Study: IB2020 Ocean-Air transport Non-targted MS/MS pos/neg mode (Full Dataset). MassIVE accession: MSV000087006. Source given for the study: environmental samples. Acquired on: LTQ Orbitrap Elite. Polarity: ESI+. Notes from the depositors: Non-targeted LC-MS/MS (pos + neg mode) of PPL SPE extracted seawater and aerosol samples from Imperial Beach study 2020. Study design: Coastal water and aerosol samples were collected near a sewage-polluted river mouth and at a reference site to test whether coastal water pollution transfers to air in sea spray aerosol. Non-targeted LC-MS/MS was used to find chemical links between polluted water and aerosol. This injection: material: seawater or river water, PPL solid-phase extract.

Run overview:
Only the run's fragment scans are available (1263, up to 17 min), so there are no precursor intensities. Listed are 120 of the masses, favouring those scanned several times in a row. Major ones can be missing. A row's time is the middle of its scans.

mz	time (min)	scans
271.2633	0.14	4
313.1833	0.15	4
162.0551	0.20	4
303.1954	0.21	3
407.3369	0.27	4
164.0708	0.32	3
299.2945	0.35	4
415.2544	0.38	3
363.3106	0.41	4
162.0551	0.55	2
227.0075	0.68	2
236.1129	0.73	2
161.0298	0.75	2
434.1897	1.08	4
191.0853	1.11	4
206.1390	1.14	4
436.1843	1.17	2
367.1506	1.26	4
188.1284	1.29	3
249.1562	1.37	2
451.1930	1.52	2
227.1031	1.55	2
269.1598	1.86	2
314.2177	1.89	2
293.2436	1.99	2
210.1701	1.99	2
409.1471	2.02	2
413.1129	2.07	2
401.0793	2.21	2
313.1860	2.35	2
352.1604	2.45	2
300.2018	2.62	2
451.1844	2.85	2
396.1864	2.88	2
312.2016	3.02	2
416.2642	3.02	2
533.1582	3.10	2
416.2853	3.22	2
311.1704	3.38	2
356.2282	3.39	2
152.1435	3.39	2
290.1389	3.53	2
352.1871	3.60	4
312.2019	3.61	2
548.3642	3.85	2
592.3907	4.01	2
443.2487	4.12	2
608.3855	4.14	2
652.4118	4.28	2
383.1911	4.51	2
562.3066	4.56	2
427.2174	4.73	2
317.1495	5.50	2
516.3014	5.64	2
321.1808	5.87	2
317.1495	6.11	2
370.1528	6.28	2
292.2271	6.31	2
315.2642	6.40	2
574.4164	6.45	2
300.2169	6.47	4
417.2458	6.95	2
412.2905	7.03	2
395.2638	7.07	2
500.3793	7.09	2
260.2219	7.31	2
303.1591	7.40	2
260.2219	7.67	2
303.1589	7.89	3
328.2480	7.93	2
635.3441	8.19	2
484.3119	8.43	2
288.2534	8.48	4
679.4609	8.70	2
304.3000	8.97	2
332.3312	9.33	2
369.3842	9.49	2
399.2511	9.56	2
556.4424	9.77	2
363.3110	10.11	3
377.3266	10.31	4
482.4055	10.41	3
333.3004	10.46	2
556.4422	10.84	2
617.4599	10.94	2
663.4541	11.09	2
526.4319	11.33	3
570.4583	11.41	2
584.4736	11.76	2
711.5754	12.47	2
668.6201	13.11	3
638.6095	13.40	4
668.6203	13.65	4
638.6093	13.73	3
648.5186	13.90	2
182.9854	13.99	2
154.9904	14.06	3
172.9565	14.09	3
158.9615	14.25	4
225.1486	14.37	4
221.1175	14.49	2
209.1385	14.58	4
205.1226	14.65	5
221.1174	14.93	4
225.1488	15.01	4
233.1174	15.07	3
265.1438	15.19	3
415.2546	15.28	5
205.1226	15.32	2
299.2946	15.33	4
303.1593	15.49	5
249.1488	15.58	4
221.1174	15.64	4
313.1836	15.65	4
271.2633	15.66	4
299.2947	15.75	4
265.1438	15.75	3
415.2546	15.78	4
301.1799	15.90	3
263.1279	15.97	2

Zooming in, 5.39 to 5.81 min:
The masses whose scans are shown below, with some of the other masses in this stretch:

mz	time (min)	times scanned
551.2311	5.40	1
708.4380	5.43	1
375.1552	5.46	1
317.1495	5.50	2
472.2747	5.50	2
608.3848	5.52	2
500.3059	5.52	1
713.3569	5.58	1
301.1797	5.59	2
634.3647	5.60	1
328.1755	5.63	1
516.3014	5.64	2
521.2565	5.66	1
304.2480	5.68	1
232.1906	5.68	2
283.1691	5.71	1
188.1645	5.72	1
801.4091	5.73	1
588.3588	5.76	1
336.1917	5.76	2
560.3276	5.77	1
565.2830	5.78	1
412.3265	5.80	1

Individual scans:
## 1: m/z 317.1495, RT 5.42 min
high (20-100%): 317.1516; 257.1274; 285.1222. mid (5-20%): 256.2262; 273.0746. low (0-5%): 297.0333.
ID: Precursor loses CH4O to 285.1222, C2H4O2 to 257.1274. Ranked ion formulas (unconfirmed): C17H21N2O4+ 0.71. Top candidate: [M+H]+ of C17H20N2O4. Assuming C17H21N2O4+: fragment formulas: 285.1222 C16H17N2O3+, 257.1274 C15H17N2O2+.

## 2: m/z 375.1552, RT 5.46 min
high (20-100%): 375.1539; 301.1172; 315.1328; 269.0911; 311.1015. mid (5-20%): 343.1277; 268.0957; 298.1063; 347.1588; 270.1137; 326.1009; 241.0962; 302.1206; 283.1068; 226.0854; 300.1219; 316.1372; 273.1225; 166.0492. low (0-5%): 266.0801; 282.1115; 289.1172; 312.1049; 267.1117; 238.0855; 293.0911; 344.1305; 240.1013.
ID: C19H23N2O6+; most likely C19H22N2O6 as [M+H]+. No structure assigned.
Peaks: m/z 375.1539 C19H23N2O6+ precursor; m/z 347.1588 C18H23N2O5+ (loss of CO); m/z 343.1277 C18H19N2O5+ (loss of CH4O); m/z 326.1009 C18H16NO5+; m/z 315.1328 C17H19N2O4+ (loss of C2H4O2); m/z 311.1015 C17H15N2O4+; m/z 301.1172 C16H17N2O4+ (loss of C3H6O2); m/z 300.1219 C17H18NO4+ (loss of C2H5NO2); m/z 298.1063 C17H16NO4+ (loss of C2H7NO2); m/z 293.0911 C17H13N2O3+; m/z 289.1172 C15H17N2O4+ (loss of C4H6O2); m/z 283.1068 C16H15N2O3+ (loss of C3H8O3); m/z 282.1115 C17H16NO3+ (loss of C2H7NO3); m/z 273.1225 C15H17N2O3+; m/z 269.0911 C15H13N2O3+; m/z 268.0957 C16H14NO3+; m/z 267.1117 C16H15N2O2+; m/z 266.0801 C16H12NO3+; m/z 241.0962 C14H13N2O2+; m/z 240.1013 C15H14NO2+; m/z 238.0855 C15H12NO2+; m/z 226.0854 C14H12NO2+; m/z 166.0492 C8H8NO3+

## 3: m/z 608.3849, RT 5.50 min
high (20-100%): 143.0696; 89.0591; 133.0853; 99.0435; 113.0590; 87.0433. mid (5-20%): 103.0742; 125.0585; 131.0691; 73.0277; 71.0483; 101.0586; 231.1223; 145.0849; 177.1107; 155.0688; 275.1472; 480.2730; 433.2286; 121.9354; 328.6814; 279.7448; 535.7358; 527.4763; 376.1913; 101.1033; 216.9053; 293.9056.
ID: C26H58NO14+; most likely C26H54O14 as [M+NH4]+. No structure assigned.
Possible structures for C26H54O14 [M+NH4]+ (probability): HO-PEG13-OH, OCCOCCOCCOCCOCCOCCOCCOCCOCCOCCOCCOCCOCCO: 0.17; other: 0.83
Peaks: m/z 275.1472 C13H23O6+; m/z 231.1223 C11H19O5+; m/z 177.1107 C8H17O4+; m/z 155.0688 C8H11O3+; m/z 145.0849 C7H13O3+; m/z 143.0696 C7H11O3+; m/z 133.0853 C6H13O3+; m/z 131.0691 C6H11O3+; m/z 125.0585 C7H9O2+; m/z 113.0590 C6H9O2+; m/z 103.0742 C5H11O2+; m/z 101.0586 C5H9O2+; m/z 99.0435 C5H7O2+; m/z 89.0591 C4H9O2+; m/z 87.0433 C4H7O2+; m/z 73.0277 C3H5O2+; m/z 71.0483 C4H7O+

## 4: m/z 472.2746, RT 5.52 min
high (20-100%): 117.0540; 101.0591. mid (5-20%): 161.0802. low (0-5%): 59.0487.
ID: C20H42NO11+; most likely C20H38O11 as [M+NH4]+. No structure assigned.
Possible structures for C20H38O11 [M+NH4]+ (probability): CCOC(=O)CCOCCOCCOCCOCCOCCOCCOCC(=O)OC: 0.09; COC(=O)COCCOCCOCCOCCOCCOCCOCCOCC(C)=O (in silico): 0.05; COC(=O)CCCOCCOCCOCCOCCOCCOCCOCC(=O)OC (in silico): 0.03; other: 0.83
Peaks: m/z 161.0802 C7H13O4+; m/z 117.0540 C5H9O3+; m/z 101.0591 C5H9O2+; m/z 59.0487 C3H7O+

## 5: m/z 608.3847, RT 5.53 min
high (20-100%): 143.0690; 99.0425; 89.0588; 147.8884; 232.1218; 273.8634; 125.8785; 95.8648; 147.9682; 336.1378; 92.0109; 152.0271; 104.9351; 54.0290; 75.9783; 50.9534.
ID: Ion formula probably C26H58NO14+. This scan alone may not settle the call.

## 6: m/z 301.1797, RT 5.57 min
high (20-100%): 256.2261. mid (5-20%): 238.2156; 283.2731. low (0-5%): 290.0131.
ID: Ion formula C19H25O3+; adduct and structure open. This scan alone may not settle the call.

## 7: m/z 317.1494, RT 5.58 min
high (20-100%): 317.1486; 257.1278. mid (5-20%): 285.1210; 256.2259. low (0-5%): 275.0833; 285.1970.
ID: C17H21N2O4+; most likely C17H20N2O4 as [M+H]+. No structure assigned.
Possible structures for C17H20N2O4 [M+H]+ (probability): CCC(C)C(NC(=O)c1cc(O)nc2ccccc12)C(=O)OC: 0.10; COC(=O)C(CC(C)C)NC(=O)c1cc(=O)[nH]c2ccccc12: 0.04; other: 0.86
Peaks: m/z 317.1486 C17H21N2O4+ precursor; m/z 285.1210 C16H17N2O3+ (loss of CH4O); m/z 257.1278 C15H17N2O2+ (loss of C2H4O2)

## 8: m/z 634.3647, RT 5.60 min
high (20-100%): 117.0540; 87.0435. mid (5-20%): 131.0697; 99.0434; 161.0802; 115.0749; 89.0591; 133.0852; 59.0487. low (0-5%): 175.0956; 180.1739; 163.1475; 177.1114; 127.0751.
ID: C27H56NO15+; most likely C27H52O15 as [M+NH4]+. No structure assigned.
Possible structures for C27H52O15 [M+NH4]+ (probability): COC(=O)CCOCCOCCOCCOCCOCCOCCOCCOCCOCCOCCOCCC(=O)O: 0.23; COC(=O)CCOCCOCCOCCOCCOCCOCCOCCOCCOCCOCCOCC(=O)OC: 0.20; CC(=O)OCCOCCOCCOCCOCCOCCOCCOCCOCCOCCOCCOCCC(=O)O: 0.06; other: 0.51
Peaks: m/z 161.0802 C7H13O4+; m/z 133.0852 C6H13O3+; m/z 131.0697 C6H11O3+; m/z 117.0540 C5H9O3+; m/z 115.0749 C6H11O2+; m/z 99.0434 C5H7O2+; m/z 89.0591 C4H9O2+; m/z 87.0435 C4H7O2+; m/z 59.0487 C3H7O+

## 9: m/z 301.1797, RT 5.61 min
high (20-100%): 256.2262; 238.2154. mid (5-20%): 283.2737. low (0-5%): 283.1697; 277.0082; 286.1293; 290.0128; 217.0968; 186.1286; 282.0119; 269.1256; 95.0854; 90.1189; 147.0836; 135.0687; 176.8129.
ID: Ion formula C19H25O3+; adduct and structure open. This scan alone may not settle the call.

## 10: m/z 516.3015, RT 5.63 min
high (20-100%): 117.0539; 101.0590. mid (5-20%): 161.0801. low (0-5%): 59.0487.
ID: C22H46NO12+; most likely C22H42O12 as [M+NH4]+. No structure assigned.
Possible structures for C22H42O12 [M+NH4]+ (probability): CCOC(=O)CCOCCOCCOCCOCCOCCOCCOCCOCC(=O)OC: 0.06; COC(=O)COCCOCCOCCOCCOCCOCCOCCOCCOCC(C)=O (in silico): 0.05; COC(=O)CCCOCCOCCOCCOCCOCCOCCOCCOCC(=O)OC (in silico): 0.03; other: 0.86
Peaks: m/z 161.0801 C7H13O4+; m/z 117.0539 C5H9O3+; m/z 101.0590 C5H9O2+; m/z 59.0487 C3H7O+

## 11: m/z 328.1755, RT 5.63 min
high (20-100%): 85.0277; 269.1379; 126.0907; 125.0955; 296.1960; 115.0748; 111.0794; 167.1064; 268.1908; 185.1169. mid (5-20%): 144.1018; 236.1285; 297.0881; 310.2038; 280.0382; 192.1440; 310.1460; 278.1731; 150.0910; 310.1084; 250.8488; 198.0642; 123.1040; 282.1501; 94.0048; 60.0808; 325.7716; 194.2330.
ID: Ion formula probably C16H26NO6+.
Peaks: m/z 269.1379 C14H21O5+ (loss of C2H5NO); m/z 185.1169 C10H17O3+; m/z 167.1064 C10H15O2+; m/z 150.0910 C9H12NO+; m/z 144.1018 C7H14NO2+; m/z 126.0907 C7H12NO+; m/z 125.0955 C8H13O+; m/z 115.0748 C6H11O2+; m/z 111.0794 C7H11O+; m/z 85.0277 C4H5O2+; m/z 60.0808 C3H10N+

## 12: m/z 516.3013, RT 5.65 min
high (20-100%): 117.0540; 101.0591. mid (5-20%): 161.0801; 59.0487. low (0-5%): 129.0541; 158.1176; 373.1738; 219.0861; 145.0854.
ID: C22H46NO12+; most likely C22H42O12 as [M+NH4]+. No structure assigned. Class: Carboxylic acids and derivatives.
Possible structures for C22H42O12 [M+NH4]+ (probability): CCOC(=O)CCOCCOCCOCCOCCOCCOCCOCCOCC(=O)OC: 0.06; COC(=O)COCCOCCOCCOCCOCCOCCOCCOCCOCC(C)=O (in silico): 0.05; COC(=O)CCCOCCOCCOCCOCCOCCOCCOCCOCC(=O)OC (in silico): 0.03; other: 0.86
Peaks: m/z 161.0801 C7H13O4+; m/z 117.0540 C5H9O3+; m/z 101.0591 C5H9O2+; m/z 59.0487 C3H7O+

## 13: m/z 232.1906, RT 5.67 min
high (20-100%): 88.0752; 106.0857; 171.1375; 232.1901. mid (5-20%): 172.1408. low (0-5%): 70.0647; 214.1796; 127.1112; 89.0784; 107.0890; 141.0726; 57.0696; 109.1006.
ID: [M+H]+ of C12H25NO3, probably N,N-bis(2-hydroxyethyl)octanamide, CCCCCCCC(=O)N(CCO)CCO.
Possible structures for C12H25NO3 [M+H]+ (probability): N,N-bis(2-hydroxyethyl)octanamide, CCCCCCCC(=O)N(CCO)CCO: 0.78; other: 0.22
Peaks: m/z 232.1901 C12H26NO3+ precursor; m/z 214.1796 C12H24NO2+ (loss of H2O); m/z 171.1375 C10H19O2+ (loss of C2H7NO); m/z 106.0857 C4H12NO2+ from *N(CCO)CCO; m/z 88.0752 C4H10NO+; m/z 70.0647 C4H8N+

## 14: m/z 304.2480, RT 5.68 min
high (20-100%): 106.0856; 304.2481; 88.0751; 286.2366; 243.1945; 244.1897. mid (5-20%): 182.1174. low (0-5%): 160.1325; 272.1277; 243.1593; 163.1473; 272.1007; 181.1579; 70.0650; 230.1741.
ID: C16H34NO4+; most likely C16H33NO4 as [M+H]+. No structure assigned.
Possible structures for C16H33NO4 [M+H]+ (probability): O=C(CCCCCCCCCCCO)OCCNCCO (in silico): 0.06; O=C(CCCCCCCCCCCO)N(CCO)CCO (in silico): 0.06; other: 0.88
Peaks: m/z 304.2481 C16H34NO4+ precursor; m/z 286.2366 C16H32NO3+ (loss of H2O); m/z 244.1897 C13H26NO3+ (loss of C3H8O); m/z 243.1945 C14H27O3+ (loss of C2H7NO); m/z 160.1325 C8H18NO2+; m/z 106.0856 C4H12NO2+; m/z 88.0751 C4H10NO+

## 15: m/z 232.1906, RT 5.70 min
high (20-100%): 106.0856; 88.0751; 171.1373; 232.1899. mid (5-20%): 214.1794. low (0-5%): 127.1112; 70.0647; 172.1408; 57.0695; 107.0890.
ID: [M+H]+ of C12H25NO3, probably N,N-bis(2-hydroxyethyl)octanamide, CCCCCCCC(=O)N(CCO)CCO.
Possible structures for C12H25NO3 [M+H]+ (probability): N,N-bis(2-hydroxyethyl)octanamide, CCCCCCCC(=O)N(CCO)CCO: 0.78; other: 0.22
Peaks: m/z 232.1899 C12H26NO3+ precursor; m/z 214.1794 C12H24NO2+ (loss of H2O); m/z 171.1373 C10H19O2+ (loss of C2H7NO); m/z 106.0856 C4H12NO2+ from *N(CCO)CCO; m/z 88.0751 C4H10NO+

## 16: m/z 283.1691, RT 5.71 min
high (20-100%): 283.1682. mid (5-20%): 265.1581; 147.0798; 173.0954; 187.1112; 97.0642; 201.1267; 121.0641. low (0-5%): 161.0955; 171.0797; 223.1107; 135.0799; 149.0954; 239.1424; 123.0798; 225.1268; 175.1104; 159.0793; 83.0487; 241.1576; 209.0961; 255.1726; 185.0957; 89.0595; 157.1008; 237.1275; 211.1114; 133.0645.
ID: Ion formula C19H23O2+; adduct and structure open.
Peaks: m/z 283.1682 C19H23O2+ precursor; m/z 265.1581 C19H21O+ (loss of H2O); m/z 255.1726 C18H23O+ (loss of CO); m/z 241.1576 C17H21O+ (loss of C2H2O); m/z 239.1424 C17H19O+ (loss of C2H4O); m/z 237.1275 C17H17O+ (loss of C2H6O); m/z 225.1268 C16H17O+ (loss of C3H6O); m/z 223.1107 C16H15O+ (loss of C3H8O); m/z 211.1114 C15H15O+ (loss of C4H8O); m/z 209.0961 C15H13O+ (loss of C4H10O); m/z 201.1267 C14H17O+ (loss of C5H6O); m/z 187.1112 C13H15O+ (loss of C6H8O); m/z 185.0957 C13H13O+ (loss of C6H10O); m/z 175.1104 C12H15O+; m/z 173.0954 C12H13O+; m/z 171.0797 C12H11O+; m/z 161.0955 C11H13O+; m/z 159.0793 C11H11O+; m/z 157.1008 C12H13+; m/z 149.0954 C10H13O+; m/z 147.0798 C10H11O+; m/z 135.0799 C9H11O+; m/z 133.0645 C9H9O+; m/z 123.0798 C8H11O+; m/z 121.0641 C8H9O+; m/z 97.0642 C6H9O+; m/z 83.0487 C5H7O+

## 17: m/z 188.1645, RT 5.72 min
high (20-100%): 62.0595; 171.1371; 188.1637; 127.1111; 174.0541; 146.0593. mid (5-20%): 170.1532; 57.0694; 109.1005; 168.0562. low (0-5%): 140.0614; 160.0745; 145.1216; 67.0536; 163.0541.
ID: Ion formula C10H22NO2+; adduct and structure open.
Peaks: m/z 188.1637 C10H22NO2+ precursor; m/z 171.1371 C10H19O2+ (loss of NH3); m/z 170.1532 C10H20NO+ (loss of H2O); m/z 127.1111 C8H15O+ (loss of C2H7NO); m/z 109.1005 C8H13+; m/z 62.0595 C2H8NO+; m/z 57.0694 C4H9+

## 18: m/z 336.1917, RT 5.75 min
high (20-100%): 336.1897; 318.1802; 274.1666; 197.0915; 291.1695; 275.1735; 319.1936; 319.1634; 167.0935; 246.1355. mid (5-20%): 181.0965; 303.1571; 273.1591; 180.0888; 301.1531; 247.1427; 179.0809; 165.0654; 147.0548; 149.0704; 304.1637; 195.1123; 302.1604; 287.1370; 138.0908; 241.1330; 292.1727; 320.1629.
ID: C17H26N3O4+; most likely C17H25N3O4 as [M+H]+. No structure assigned.
Peaks: m/z 336.1897 C17H26N3O4+ precursor; m/z 319.1634 C17H23N2O4+ (loss of NH3); m/z 318.1802 C17H24N3O3+ (loss of H2O); m/z 304.1637 C16H22N3O3+ (loss of CH4O); m/z 303.1571 C16H21N3O3+•; m/z 302.1604 C17H22N2O3+•; m/z 301.1531 C17H21N2O3+ (loss of H2O + NH3); m/z 291.1695 C16H23N2O3+ (loss of CH3NO); m/z 287.1370 C16H19N2O3+; m/z 275.1735 C16H23N2O2+ (loss of CH3NO2); m/z 274.1666 C16H22N2O2+•; m/z 273.1591 C16H21N2O2+ (loss of CH5NO2); m/z 247.1427 C14H19N2O2+ (loss of C3H7NO2); m/z 246.1355 C14H18N2O2+•; m/z 241.1330 C15H17N2O+; m/z 197.0915 C9H13N2O3+; m/z 195.1123 C10H15N2O2+; m/z 181.0965 C9H13N2O2+; m/z 180.0888 C9H12N2O2+•; m/z 179.0809 C9H11N2O2+; m/z 167.0935 C9H13NO2+•; m/z 165.0654 C8H9N2O2+; m/z 149.0704 C8H9N2O+; m/z 147.0548 C8H7N2O+; m/z 138.0908 C8H12NO+

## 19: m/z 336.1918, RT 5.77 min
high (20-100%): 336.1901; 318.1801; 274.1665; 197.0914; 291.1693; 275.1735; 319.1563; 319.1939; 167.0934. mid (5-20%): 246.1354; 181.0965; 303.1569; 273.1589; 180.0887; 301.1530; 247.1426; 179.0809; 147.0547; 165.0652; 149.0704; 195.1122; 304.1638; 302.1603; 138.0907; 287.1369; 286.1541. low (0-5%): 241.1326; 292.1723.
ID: C17H26N3O4+; most likely C17H25N3O4 as [M+H]+. No structure assigned.
Peaks: m/z 336.1901 C17H26N3O4+ precursor; m/z 318.1801 C17H24N3O3+ (loss of H2O); m/z 304.1638 C16H22N3O3+ (loss of CH4O); m/z 303.1569 C16H21N3O3+•; m/z 302.1603 C17H22N2O3+•; m/z 301.1530 C17H21N2O3+ (loss of H2O + NH3); m/z 291.1693 C16H23N2O3+ (loss of CH3NO); m/z 287.1369 C16H19N2O3+; m/z 286.1541 C16H20N3O2+; m/z 275.1735 C16H23N2O2+ (loss of CH3NO2); m/z 274.1665 C16H22N2O2+•; m/z 273.1589 C16H21N2O2+ (loss of CH5NO2); m/z 247.1426 C14H19N2O2+ (loss of C3H7NO2); m/z 246.1354 C14H18N2O2+•; m/z 241.1326 C15H17N2O+; m/z 197.0914 C9H13N2O3+; m/z 195.1122 C10H15N2O2+; m/z 181.0965 C9H13N2O2+; m/z 180.0887 C9H12N2O2+•; m/z 179.0809 C9H11N2O2+; m/z 167.0934 C9H13NO2+•; m/z 165.0652 C8H9N2O2+; m/z 149.0704 C8H9N2O+; m/z 147.0547 C8H7N2O+; m/z 138.0907 C8H12NO+

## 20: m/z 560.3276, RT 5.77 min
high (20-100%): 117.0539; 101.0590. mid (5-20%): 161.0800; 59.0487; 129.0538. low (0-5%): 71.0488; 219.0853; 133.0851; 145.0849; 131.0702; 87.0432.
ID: C24H50NO13+; most likely C24H46O13 as [M+NH4]+. No structure assigned.
Possible structures for C24H46O13 [M+NH4]+ (probability): CCOC(=O)CCOCCOCCOCCOCCOCCOCCOCCOCCOCC(=O)OC: 0.10; COC(=O)CCCOCCOCCOCCOCCOCCOCCOCCOCCOCC(=O)OC (in silico): 0.04; COC(=O)COCCOCCOCCOCCOCCOCCOCCOCCOCCOCC(C)=O (in silico): 0.03; other: 0.83
Peaks: m/z 161.0800 C7H13O4+; m/z 129.0538 C6H9O3+; m/z 117.0539 C5H9O3+; m/z 101.0590 C5H9O2+; m/z 59.0487 C3H7O+

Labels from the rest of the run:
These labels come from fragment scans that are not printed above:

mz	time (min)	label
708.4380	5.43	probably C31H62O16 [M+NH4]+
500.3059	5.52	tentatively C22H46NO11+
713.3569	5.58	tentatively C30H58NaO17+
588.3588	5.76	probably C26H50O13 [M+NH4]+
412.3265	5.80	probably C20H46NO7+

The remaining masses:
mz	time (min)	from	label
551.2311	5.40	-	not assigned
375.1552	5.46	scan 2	probably C19H22N2O6 [M+H]+
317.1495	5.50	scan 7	probably C17H20N2O4 [M+H]+
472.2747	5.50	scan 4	probably C20H38O11 [M+NH4]+, in a PEG-type series, so probably a contaminant
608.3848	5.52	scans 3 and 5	probably C26H54O14 [M+NH4]+, in a PEG-type series, so probably a contaminant
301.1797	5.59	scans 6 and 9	probably C19H25O3+
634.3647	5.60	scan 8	probably C27H52O15 [M+NH4]+
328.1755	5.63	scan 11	tentatively C16H26NO6+
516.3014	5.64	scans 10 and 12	probably C22H42O12 [M+NH4]+, in a PEG-type series, so probably a contaminant
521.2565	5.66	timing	probably [M+Na]+ of the molecule that gives 516.3014 (C22H42O12), in a PEG-type series, so probably a contaminant
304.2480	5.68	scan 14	probably C16H33NO4 [M+H]+
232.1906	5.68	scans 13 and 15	likely N,N-bis(2-hydroxyethyl)octanamide, C12H25NO3 [M+H]+, usually a lab contaminant
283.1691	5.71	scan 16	C19H23O2+
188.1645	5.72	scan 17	C10H22NO2+
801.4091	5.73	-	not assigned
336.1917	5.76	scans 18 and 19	probably C17H25N3O4 [M+H]+
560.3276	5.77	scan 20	probably C24H46O13 [M+NH4]+, in a PEG-type series, so probably a contaminant
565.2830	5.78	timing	probably [M+Na]+ of the molecule that gives 560.3276 (C24H46O13), in a PEG-type series, so probably a contaminant

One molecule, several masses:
- At 5.64 min, 2 masses probably come from one molecule, C22H42O12, in a PEG-type series, so probably a contaminant: 516.3014 [M+NH4]+ and 521.2565 [M+Na]+.
- At 5.77 min, 2 masses probably come from one molecule, C24H46O13, in a PEG-type series, so probably a contaminant: 560.3276 [M+NH4]+ and 565.2830 [M+Na]+.